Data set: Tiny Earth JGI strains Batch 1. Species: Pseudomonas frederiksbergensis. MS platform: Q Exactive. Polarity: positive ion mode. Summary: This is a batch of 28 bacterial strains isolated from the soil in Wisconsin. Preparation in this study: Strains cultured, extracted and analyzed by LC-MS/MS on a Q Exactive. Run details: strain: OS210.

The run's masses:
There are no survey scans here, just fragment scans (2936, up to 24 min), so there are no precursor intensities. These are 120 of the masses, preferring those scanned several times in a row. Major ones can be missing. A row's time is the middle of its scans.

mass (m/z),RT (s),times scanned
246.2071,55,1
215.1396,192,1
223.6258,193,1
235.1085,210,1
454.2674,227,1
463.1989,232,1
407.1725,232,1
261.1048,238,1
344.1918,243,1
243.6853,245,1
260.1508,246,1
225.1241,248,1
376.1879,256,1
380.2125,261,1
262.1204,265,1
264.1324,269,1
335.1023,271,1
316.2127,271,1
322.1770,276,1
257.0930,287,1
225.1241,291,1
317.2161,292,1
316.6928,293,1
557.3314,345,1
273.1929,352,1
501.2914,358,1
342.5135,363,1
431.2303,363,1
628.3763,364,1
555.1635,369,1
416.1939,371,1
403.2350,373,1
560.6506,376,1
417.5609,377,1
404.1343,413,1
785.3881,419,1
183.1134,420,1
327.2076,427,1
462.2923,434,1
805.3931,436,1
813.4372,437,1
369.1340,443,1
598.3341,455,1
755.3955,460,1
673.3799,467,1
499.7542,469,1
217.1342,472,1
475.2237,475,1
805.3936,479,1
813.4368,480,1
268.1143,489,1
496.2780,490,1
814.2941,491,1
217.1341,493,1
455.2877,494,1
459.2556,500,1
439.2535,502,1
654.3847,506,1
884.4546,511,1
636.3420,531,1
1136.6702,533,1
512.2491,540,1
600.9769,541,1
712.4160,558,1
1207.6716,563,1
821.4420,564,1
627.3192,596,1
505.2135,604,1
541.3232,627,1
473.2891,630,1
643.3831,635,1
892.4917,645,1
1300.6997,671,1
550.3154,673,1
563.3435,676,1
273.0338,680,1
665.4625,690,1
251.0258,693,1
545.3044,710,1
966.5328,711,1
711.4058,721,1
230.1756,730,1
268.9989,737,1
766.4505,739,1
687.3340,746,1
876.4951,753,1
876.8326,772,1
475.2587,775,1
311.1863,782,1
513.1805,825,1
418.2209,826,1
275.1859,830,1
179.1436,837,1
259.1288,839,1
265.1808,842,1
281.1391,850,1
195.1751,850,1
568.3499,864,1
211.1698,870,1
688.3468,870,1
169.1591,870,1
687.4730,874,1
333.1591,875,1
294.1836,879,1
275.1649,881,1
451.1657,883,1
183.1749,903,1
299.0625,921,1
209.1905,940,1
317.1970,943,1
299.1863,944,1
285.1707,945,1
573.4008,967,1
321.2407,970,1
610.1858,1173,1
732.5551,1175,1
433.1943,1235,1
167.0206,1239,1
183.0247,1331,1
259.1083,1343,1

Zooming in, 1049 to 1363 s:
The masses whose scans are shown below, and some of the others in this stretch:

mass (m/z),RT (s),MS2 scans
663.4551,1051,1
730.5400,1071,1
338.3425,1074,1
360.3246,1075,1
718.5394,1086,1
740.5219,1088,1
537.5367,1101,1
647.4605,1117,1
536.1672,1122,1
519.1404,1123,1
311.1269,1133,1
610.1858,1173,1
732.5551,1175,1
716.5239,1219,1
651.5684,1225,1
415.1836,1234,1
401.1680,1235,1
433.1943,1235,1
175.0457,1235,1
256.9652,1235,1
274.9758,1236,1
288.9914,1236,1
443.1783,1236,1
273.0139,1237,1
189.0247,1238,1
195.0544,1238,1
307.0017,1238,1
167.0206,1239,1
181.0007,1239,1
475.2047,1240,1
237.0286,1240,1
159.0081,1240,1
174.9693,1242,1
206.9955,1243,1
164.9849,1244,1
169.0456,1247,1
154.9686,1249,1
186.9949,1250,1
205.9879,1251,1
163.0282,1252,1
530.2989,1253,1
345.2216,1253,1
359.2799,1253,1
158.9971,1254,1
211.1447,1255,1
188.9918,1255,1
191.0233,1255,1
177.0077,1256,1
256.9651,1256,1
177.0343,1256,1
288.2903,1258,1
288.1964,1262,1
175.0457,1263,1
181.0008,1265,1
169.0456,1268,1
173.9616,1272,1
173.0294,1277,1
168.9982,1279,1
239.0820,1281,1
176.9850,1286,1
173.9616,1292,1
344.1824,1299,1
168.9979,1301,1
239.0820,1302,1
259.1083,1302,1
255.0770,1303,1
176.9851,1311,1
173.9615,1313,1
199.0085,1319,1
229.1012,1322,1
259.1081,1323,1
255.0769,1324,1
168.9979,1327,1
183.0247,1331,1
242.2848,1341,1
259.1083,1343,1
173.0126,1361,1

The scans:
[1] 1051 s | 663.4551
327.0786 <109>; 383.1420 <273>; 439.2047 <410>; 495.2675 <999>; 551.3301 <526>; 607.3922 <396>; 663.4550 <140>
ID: Level 2: Tris(2,4-di-tert-butylphenyl)phosphate | C42H63O4P | [M+H]+ | CC(C)(C)c1ccc(OP(=O)(Oc2ccc(C(C)(C)C)cc2C(C)(C)C)Oc2ccc(C(C)(C)C)cc2C(C)(C)C)c(C(C)(C)C)c1 Isomers are not excluded.
Assigned peaks: 383.1420 C22H24O4P+; 439.2047 C26H32O4P+; 495.2675 C30H40O4P+ loss of C12H24; 551.3301 C34H48O4P+ loss of C8H16; 607.3922 C38H56O4P+ loss of C4H8; 663.4550 C42H64O4P+ precursor

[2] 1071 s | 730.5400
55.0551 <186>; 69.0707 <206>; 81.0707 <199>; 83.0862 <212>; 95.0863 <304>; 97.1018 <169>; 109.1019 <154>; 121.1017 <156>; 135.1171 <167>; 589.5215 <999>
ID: Lipid: PE 35:2 (C40H76NO8P, [M+H]+). Only the total of carbons and double bonds is known.
Assigned peaks: 55.0551 C4H7+; 69.0707 C5H9+; 81.0707 C6H9+; 83.0862 C6H11+; 95.0863 C7H11+; 97.1018 C7H13+; 109.1019 C8H13+; 121.1017 C9H13+; 135.1171 C10H15+; 589.5215 C38H69O4+ loss of C2H8NO4P

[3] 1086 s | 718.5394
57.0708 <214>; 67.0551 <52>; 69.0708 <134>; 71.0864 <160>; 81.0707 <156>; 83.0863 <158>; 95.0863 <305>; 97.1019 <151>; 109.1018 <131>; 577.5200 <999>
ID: [M+H]+ of PE 34:1, C39H76NO8P (rule-based lipid annotation). Only the total of carbons and double bonds is known.
Assigned peaks: 57.0708 C4H9+; 67.0551 C5H7+; 69.0708 C5H9+; 71.0864 C5H11+; 81.0707 C6H9+; 83.0863 C6H11+; 95.0863 C7H11+; 97.1019 C7H13+; 109.1018 C8H13+; 577.5200 C37H69O4+ loss of C2H8NO4P

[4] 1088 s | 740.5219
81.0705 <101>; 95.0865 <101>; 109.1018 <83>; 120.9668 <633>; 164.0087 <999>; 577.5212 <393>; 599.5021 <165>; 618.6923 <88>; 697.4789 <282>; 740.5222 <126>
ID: Elutes with scan 3, and together they fit one molecule, C39H76NO8P, as [M+H]+ there and [M+Na]+ here. That would make the ion C39H76NNaO8P+.
Assigned peaks: 81.0705 C6H9+; 95.0865 C7H11+; 109.1018 C8H13+; 164.0087 C2H8NNaO4P+; 577.5212 C37H69O4+ loss of C2H7NNaO4P; 599.5021 C37H68NaO4+ loss of C2H8NO4P; 697.4789 C37H71NaO8P+ loss of C2H5N; 740.5222 C39H76NNaO8P+ precursor

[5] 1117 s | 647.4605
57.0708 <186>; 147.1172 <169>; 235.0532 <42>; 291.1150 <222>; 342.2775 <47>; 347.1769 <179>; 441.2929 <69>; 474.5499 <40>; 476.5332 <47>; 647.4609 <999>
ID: Likely formula C42H63O3P ([M+H]+, ion C42H64O3P+). (p = 0.93).
Possible structures for C42H63O3P [M+H]+ (probability): Irgafos 168, CC(C)(C)c1ccc(OP(Oc2ccc(C(C)(C)C)cc2C(C)(C)C)Oc2ccc(C(C)(C)C)cc2C(C)(C)C)c(C(C)(C)C)c1, p=29%; tris(3,5-ditert-butylphenyl) phosphite, CC(C)(C)c1cc(OP(Oc2cc(C(C)(C)C)cc(C(C)(C)C)c2)Oc2cc(C(C)(C)C)cc(C(C)(C)C)c2)cc(C(C)(C)C)c1, p=14%; tris(2,3-ditert-butylphenyl) phosphite, CC(C)(C)c1cccc(OP(Oc2cccc(C(C)(C)C)c2C(C)(C)C)Oc2cccc(C(C)(C)C)c2C(C)(C)C)c1C(C)(C)C, p=6%; tris(2,5-ditert-butylphenyl) phosphite, CC(C)(C)c1ccc(C(C)(C)C)c(OP(Oc2cc(C(C)(C)C)ccc2C(C)(C)C)Oc2cc(C(C)(C)C)ccc2C(C)(C)C)c1, p=5%; tris(2,6-ditert-butylphenyl) phosphite, CC(C)(C)c1cccc(C(C)(C)C)c1OP(Oc1c(C(C)(C)C)cccc1C(C)(C)C)Oc1c(C(C)(C)C)cccc1C(C)(C)C, p=4%; other, p=42%
Assigned peaks: 57.0708 C4H9+; 147.1172 C11H15+; 235.0532 C12H12O3P+; 291.1150 C16H20O3P+; 647.4609 C42H64O3P+ precursor

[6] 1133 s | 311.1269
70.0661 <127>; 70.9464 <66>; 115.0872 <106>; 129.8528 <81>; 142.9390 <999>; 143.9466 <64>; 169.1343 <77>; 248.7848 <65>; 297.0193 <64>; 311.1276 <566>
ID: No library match. No confident formula. Small ions: 169.1343 C9H17N2O+, 115.0872 C5H11N2O+.

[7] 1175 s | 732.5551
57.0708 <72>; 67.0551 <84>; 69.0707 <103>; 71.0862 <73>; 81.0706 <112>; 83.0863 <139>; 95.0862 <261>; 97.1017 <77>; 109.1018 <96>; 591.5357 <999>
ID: [M+H]+ of PE 35:1, C40H78NO8P (rule-based lipid annotation). Sum composition; the individual chains are not resolved.
Assigned peaks: 57.0708 C4H9+; 67.0551 C5H7+; 69.0707 C5H9+; 71.0862 C5H11+; 81.0706 C6H9+; 83.0863 C6H11+; 95.0862 C7H11+; 97.1017 C7H13+; 109.1018 C8H13+; 591.5357 C38H71O4+ loss of C2H8NO4P

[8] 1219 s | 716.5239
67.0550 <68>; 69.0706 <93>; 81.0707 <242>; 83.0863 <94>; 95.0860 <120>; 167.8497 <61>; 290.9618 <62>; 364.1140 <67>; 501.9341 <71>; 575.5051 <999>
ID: [M+H]+ of PE 34:2, C39H74NO8P (rule-based lipid annotation). Only the total of carbons and double bonds is known.
Assigned peaks: 67.0550 C5H7+; 69.0706 C5H9+; 81.0707 C6H9+; 83.0863 C6H11+; 95.0860 C7H11+; 575.5051 C37H67O4+ loss of C2H8NO4P

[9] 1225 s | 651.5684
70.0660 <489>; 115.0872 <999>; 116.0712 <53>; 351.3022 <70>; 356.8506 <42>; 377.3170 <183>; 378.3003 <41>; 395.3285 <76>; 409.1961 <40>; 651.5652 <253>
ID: Likely formula C39H74N2O5 ([M+H]+, ion C39H75N2O5+). (p = 0.95). Likely class: Carboxylic acids and derivatives.
Possible structures for C39H74N2O5 [M+H]+ (probability): CCCCCCCCC=CCCCCCCCC(=O)OC(CCCCCCCCCCCCC)CC(=O)NC(CCCN)C(=O)O (in silico), p=12%; CCCCCCCCC=CCCCCCCCC(=O)OC(CCCCCCCC)CCCCCCC(=O)NC(CCCN)C(=O)O, p=8%; CCCCCCC=CCCCCCCCC(=O)OC(CCCCCCCCC)CCCCCCCC(=O)NC(CCCN)C(=O)O, p=5%; other, p=75%
Assigned peaks: 70.0660 C4H8N+; 115.0872 C5H11N2O+; 116.0712 C5H10NO2+; 351.3022 C21H39N2O2+; 377.3170 C23H41N2O2+; 395.3285 C23H43N2O3+; 651.5652 C39H75N2O5+ precursor

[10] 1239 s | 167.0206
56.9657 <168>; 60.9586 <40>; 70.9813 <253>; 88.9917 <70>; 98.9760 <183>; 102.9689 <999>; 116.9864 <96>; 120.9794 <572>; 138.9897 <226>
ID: Likely inorganic or metal-containing ion. (p = 0.80)

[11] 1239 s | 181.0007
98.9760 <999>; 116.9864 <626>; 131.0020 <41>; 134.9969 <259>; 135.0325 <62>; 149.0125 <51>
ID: Likely inorganic or metal-containing ion. (p = 0.80)

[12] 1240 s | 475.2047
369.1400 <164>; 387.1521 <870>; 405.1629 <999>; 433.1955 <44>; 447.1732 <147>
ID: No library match. Ranked ion formulas (unconfirmed): C19H31N4O10+ 0.19. Losses from the precursor: C2H4 to 447.1732.

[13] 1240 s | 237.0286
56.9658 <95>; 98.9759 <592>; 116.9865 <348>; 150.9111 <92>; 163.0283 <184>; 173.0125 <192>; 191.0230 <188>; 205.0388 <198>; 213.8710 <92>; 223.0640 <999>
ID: Likely siloxane background ion. (p = 0.95)

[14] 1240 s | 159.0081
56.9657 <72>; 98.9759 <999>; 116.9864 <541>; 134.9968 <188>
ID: Likely inorganic or metal-containing ion. (p = 0.80)

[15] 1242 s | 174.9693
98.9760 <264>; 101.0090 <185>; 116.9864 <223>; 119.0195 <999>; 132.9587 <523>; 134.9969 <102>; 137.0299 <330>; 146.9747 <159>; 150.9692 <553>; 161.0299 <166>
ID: Probably not a sample metabolite as such: iron adduct ion, FeC4H7O4+. (p = 0.69)

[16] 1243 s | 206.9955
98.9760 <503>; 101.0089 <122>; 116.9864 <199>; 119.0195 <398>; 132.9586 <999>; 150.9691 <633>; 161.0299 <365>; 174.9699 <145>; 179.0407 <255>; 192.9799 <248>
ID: Likely inorganic or metal-containing ion. (p = 0.80)

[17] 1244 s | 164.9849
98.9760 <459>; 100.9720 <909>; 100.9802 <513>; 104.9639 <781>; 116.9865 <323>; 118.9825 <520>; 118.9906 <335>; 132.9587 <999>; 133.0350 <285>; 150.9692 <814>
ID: Likely inorganic or metal-containing ion. (p = 0.80)

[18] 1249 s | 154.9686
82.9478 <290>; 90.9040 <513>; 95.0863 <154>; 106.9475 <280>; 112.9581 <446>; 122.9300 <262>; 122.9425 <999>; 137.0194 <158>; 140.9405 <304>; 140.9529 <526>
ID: Likely inorganic or metal-containing ion. (p = 0.80)

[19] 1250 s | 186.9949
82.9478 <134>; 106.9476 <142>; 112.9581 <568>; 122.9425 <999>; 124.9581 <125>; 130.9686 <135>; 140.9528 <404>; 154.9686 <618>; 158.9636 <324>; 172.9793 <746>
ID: Likely inorganic or metal-containing ion. (p = 0.80)

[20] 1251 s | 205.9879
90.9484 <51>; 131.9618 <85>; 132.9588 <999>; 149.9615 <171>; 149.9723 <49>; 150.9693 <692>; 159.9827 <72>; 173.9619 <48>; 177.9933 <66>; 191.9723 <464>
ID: Likely inorganic or metal-containing ion. (p = 0.80)

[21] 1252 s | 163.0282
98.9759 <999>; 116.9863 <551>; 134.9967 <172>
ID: Likely inorganic or metal-containing ion. (p = 0.80)

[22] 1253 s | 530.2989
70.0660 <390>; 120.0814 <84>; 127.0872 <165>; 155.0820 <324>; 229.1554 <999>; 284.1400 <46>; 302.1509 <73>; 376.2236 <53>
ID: [M+H]+ of C27H39N5O6; a weak lead is CCC(C)C(NC(=O)C1CCCN1C(=O)C(Cc1ccccc1)NC(=O)C1CCCN1C(=O)CN)C(=O)O or something close to it. (p = 0.53). Likely class: Polypeptides.
Possible structures for C27H39N5O6 [M+H]+ (probability): CCC(C)C(NC(=O)C1CCCN1C(=O)C(Cc1ccccc1)NC(=O)C1CCCN1C(=O)CN)C(=O)O, p=31%; CC(C)CC(NC(=O)C1CCCN1C(=O)C(Cc1ccccc1)NC(=O)C1CCCN1C(=O)CN)C(=O)O, p=21%; other, p=48%
Assigned peaks: 70.0660 C4H8N+; 120.0814 C8H10N+; 127.0872 C6H11N2O+; 155.0820 C7H11N2O2+; 229.1554 C11H21N2O3+; 284.1400 C16H18N3O2+; 302.1509 C16H20N3O3+; 376.2236 C20H30N3O4+ loss of C7H10N2O2

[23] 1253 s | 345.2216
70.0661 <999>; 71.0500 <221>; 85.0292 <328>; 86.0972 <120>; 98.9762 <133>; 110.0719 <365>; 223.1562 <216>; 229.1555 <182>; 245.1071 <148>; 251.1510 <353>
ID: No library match. No confident formula. Small ions: 110.0719 C5H8N3+, 86.0972 C5H12N+, 85.0292 C4H5O2+.

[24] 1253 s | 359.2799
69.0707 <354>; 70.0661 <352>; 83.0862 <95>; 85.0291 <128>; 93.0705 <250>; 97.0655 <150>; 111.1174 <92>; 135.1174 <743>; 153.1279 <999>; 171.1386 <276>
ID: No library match. No confident formula. Small ions: 171.1386 C10H19O2+, 153.1279 C10H17O+, 135.1174 C10H15+, 111.1174 C8H15+, 97.0655 C6H9O+, 93.0705 C7H9+, 85.0291 C4H5O2+, 83.0862 C6H11+.

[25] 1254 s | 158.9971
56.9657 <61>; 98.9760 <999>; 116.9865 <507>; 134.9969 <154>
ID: Likely inorganic or metal-containing ion. (p = 0.80)

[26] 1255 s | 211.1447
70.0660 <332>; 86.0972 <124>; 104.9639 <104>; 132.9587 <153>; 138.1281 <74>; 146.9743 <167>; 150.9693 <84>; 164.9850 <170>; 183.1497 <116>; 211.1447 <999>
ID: [M+H]+ of C11H18N2O2; a weak lead is Cyclo(proline-leucine), CC(C)CC1NC(=O)C2CCCN2C1=O or something close to it. (p = 0.52). Likely class: Carboxylic acids and derivatives.
Possible structures for C11H18N2O2 [M+H]+ (probability): Cyclo(proline-leucine), CC(C)CC1NC(=O)C2CCCN2C1=O, p=40%; other, p=60%
Assigned peaks: 70.0660 C4H8N+ loss of C7H11NO2; 86.0972 C5H12N+ loss of C6H7NO2; 138.1281 C9H16N+ loss of C2H3NO2; 183.1497 C10H19N2O+ loss of CO; 211.1447 C11H19N2O2+ precursor

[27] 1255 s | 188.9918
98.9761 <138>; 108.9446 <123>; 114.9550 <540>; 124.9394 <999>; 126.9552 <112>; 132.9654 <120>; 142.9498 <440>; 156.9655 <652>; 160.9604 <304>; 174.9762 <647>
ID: Likely inorganic or metal-containing ion. (p = 0.80)

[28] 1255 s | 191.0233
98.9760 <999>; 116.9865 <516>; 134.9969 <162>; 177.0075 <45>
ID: Probably not a sample metabolite as such: calcium adduct ion, CaC5H11O5+. (p = 0.88)

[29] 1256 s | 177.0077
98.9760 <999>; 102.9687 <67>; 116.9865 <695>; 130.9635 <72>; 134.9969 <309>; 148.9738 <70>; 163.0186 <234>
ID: Probably not a sample metabolite as such: calcium adduct ion, CaC4H9O5+. (p = 0.91)

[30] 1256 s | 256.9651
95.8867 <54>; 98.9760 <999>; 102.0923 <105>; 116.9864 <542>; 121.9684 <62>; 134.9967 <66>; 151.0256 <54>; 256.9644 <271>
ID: Likely inorganic or metal-containing ion. (p = 0.80)

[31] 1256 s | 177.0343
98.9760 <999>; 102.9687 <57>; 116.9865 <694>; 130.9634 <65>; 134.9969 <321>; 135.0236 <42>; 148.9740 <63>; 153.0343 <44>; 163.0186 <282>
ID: Probably not a sample metabolite as such: calcium adduct ion, CaC7H9N2O+. (p = 0.73)

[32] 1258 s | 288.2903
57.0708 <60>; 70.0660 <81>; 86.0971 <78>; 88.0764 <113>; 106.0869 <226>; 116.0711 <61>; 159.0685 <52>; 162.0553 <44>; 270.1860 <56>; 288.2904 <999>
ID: Ion formula C17H38NO2+; adduct and structure open. (p = 0.98).
Possible structures for C17H34O2 [M+NH4]+ (probability): Methyl hexadecanoate, CCCCCCCCCCCCCCCC(=O)OC, p=29%; FA 17:0, CCCCCCCCCCCCCCCCC(=O)O, p=9%; other, p=62%
Assigned peaks: 57.0708 C4H9+; 70.0660 C4H8N+; 86.0971 C5H12N+; 88.0764 C4H10NO+; 106.0869 C4H12NO2+ loss of C13H26; 288.2904 C17H38NO2+ precursor

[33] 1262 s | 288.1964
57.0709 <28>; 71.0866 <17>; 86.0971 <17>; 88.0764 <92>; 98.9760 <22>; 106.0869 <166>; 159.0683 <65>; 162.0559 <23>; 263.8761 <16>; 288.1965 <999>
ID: Best ion formula, uncertain: C18H26NO2+. (p = 0.88). Likely class: Quinolines and derivatives.
Assigned peaks: 57.0709 C4H9+; 71.0866 C5H11+; 86.0971 C5H12N+; 88.0764 C4H10NO+; 106.0869 C4H12NO2+ loss of C14H14; 159.0683 C10H9NO+•; 162.0559 C9H8NO2+ loss of C9H18; 288.1965 C18H26NO2+ precursor

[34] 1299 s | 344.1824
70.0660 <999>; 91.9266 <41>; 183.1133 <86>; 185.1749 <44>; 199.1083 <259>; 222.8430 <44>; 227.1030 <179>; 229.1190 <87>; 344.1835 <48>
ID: [M+H]+ of C15H25N3O6; a weak lead is Pro-Glu-Val, CC(C)C(NC(=O)C(CCC(=O)O)NC(=O)C1CCCN1)C(=O)O or something close to it. (p = 0.53).
Possible structures for C15H25N3O6 [M+H]+ (probability): Pro-Glu-Val, CC(C)C(NC(=O)C(CCC(=O)O)NC(=O)C1CCCN1)C(=O)O, p=45%; other, p=55%
Assigned peaks: 70.0660 C4H8N+; 183.1133 C9H15N2O2+ loss of C6H11NO4; 199.1083 C9H15N2O3+ loss of C6H11NO3; 227.1030 C10H15N2O4+ loss of C5H11NO2; 229.1190 C10H17N2O4+ loss of C5H9NO2; 344.1835 C15H26N3O6+ precursor

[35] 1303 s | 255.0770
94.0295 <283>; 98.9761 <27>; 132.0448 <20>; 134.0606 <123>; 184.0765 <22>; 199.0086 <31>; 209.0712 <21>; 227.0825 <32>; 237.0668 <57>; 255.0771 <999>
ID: Likely formula C14H10N2O3 ([M+H]+, ion C14H11N2O3+). (p = 0.94).
Possible structures for C14H10N2O3 [M+H]+ (probability): O=C1NC(c2ccco2)=NC1=Cc1ccc(O)cc1 (in silico), p=10%; other, p=90%
Assigned peaks: 94.0295 C5H4NO+ loss of C9H7NO2; 132.0448 C8H6NO+ loss of C6H5NO2; 134.0606 C8H8NO+ loss of C6H3NO2; 184.0765 C12H10NO+ loss of C2HNO2; 209.0712 C13H9N2O+ loss of CH2O2; 227.0825 C13H11N2O2+ loss of CO; 237.0668 C14H9N2O2+ loss of H2O; 255.0771 C14H11N2O3+ precursor

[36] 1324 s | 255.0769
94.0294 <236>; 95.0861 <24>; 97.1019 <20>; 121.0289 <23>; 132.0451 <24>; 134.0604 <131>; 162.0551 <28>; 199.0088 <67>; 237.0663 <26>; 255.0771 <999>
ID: Likely formula C14H10N2O3 ([M+H]+, ion C14H11N2O3+). (p = 0.94).
Possible structures for C14H10N2O3 [M+H]+ (probability): O=C1NC(c2ccco2)=NC1=Cc1ccc(O)cc1 (in silico), p=10%; other, p=90%
Assigned peaks: 94.0294 C5H4NO+ loss of C9H7NO2; 121.0289 C7H5O2+ loss of C7H6N2O; 132.0451 C8H6NO+ loss of C6H5NO2; 134.0604 C8H8NO+ loss of C6H3NO2; 162.0551 C9H8NO2+ loss of C5H3NO; 237.0663 C14H9N2O2+ loss of H2O; 255.0771 C14H11N2O3+ precursor

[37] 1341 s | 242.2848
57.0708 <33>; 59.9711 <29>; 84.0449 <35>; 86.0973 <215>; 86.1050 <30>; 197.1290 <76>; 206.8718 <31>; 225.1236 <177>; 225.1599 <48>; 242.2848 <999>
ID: Best ion formula, uncertain: C16H36N+.

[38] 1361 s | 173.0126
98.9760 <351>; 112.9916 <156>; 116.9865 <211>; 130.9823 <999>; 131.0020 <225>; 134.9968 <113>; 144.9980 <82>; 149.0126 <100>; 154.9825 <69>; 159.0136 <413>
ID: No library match. No confident formula. Losses from the precursor: C2H2O to 131.0020, C2H4O2 to 112.9916.

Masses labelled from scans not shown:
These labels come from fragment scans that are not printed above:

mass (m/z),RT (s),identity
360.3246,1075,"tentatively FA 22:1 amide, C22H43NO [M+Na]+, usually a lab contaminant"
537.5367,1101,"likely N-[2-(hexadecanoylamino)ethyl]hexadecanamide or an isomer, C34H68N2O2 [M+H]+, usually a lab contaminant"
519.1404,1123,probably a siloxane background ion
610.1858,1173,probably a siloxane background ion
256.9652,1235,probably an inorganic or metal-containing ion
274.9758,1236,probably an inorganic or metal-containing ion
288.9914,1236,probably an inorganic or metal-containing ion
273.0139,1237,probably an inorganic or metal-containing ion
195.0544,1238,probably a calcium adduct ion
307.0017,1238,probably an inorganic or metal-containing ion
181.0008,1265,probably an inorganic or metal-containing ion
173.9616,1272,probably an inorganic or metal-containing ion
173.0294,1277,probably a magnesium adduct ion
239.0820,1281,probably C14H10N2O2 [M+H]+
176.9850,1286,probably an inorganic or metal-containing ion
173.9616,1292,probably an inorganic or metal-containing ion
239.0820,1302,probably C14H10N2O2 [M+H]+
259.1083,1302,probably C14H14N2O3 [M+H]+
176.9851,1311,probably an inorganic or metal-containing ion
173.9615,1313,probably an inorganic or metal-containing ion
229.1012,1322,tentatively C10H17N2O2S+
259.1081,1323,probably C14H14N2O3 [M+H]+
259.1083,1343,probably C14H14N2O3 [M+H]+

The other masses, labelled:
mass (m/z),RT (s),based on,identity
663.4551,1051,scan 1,"putatively Tris(2,4-di-tert-butylphenyl)phosphate, C42H63O4P [M+H]+, usually a lab contaminant"
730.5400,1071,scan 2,"PE 35:2, C40H76NO8P [M+H]+"
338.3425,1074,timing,"probably [M+H]+ of the molecule that gives 360.3246 (tentatively FA 22:1 amide), usually a lab contaminant"
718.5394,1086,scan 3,"PE 34:1, C39H76NO8P [M+H]+"
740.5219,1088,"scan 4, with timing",probably [M+Na]+ of the molecule that gives 718.5394 (PE 34:1)
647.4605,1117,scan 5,probably C42H63O3P [M+H]+
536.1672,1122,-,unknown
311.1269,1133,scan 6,unknown
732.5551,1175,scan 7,"PE 35:1, C40H78NO8P [M+H]+"
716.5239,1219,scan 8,"PE 34:2, C39H74NO8P [M+H]+"
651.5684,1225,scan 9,probably C39H74N2O5 [M+H]+
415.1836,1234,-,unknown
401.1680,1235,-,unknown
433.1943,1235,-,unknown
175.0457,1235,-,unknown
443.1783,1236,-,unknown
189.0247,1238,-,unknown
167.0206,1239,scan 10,probably an inorganic or metal-containing ion
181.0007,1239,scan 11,probably an inorganic or metal-containing ion
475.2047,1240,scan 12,unknown
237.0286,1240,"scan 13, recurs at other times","probably a siloxane background ion (perhaps background, or a peak's tail)"
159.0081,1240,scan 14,probably an inorganic or metal-containing ion
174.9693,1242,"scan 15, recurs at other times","probably an iron adduct ion (perhaps background, or a peak's tail)"
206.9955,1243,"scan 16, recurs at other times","probably an inorganic or metal-containing ion (perhaps background, or a peak's tail)"
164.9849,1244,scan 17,probably an inorganic or metal-containing ion
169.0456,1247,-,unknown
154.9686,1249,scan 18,probably an inorganic or metal-containing ion
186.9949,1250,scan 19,probably an inorganic or metal-containing ion
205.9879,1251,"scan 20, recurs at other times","probably an inorganic or metal-containing ion (perhaps background, or a peak's tail)"
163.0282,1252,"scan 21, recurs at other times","probably an inorganic or metal-containing ion (perhaps background, or a peak's tail)"
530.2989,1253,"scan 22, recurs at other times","tentatively CCC(C)C(NC(=O)C1CCCN1C(=O)C(Cc1ccccc1)NC(=O)C1CCCN1C(=O)CN)C(=O)O or an isomer, C27H39N5O6 [M+H]+ (perhaps background, or a peak's tail)"
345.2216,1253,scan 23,unknown
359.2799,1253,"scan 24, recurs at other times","unknown (perhaps background, or a peak's tail)"
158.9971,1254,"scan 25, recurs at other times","probably an inorganic or metal-containing ion (perhaps background, or a peak's tail)"
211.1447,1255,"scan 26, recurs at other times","tentatively Cyclo(proline-leucine) or an isomer, C11H18N2O2 [M+H]+ (perhaps background, or a peak's tail)"
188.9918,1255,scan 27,probably an inorganic or metal-containing ion
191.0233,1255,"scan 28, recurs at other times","probably a calcium adduct ion (perhaps background, or a peak's tail)"
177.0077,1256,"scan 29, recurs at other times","probably a calcium adduct ion (perhaps background, or a peak's tail)"
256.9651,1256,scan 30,probably an inorganic or metal-containing ion
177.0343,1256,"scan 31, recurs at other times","probably a calcium adduct ion (perhaps background, or a peak's tail)"
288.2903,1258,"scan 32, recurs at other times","C17H38NO2+ (perhaps background, or a peak's tail)"
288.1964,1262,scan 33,tentatively C18H26NO2+
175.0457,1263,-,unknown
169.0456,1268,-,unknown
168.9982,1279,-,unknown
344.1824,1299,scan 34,"tentatively Pro-Glu-Val or an isomer, C15H25N3O6 [M+H]+"
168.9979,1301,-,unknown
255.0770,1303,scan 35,probably C14H10N2O3 [M+H]+
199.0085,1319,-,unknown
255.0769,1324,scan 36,probably C14H10N2O3 [M+H]+
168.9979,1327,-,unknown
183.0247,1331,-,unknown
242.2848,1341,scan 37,tentatively C16H36N+
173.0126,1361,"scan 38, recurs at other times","unknown (perhaps background, or a peak's tail)"

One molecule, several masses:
- At 1075 s, 2 masses probably come from one molecule, tentatively FA 22:1 amide (C22H43NO), usually a lab contaminant: 360.3246 [M+Na]+ and 338.3425 [M+H]+.
- At 1086 s, 2 masses probably come from one molecule, PE 34:1 (C39H76NO8P): 718.5394 [M+H]+ and 740.5219 [M+Na]+.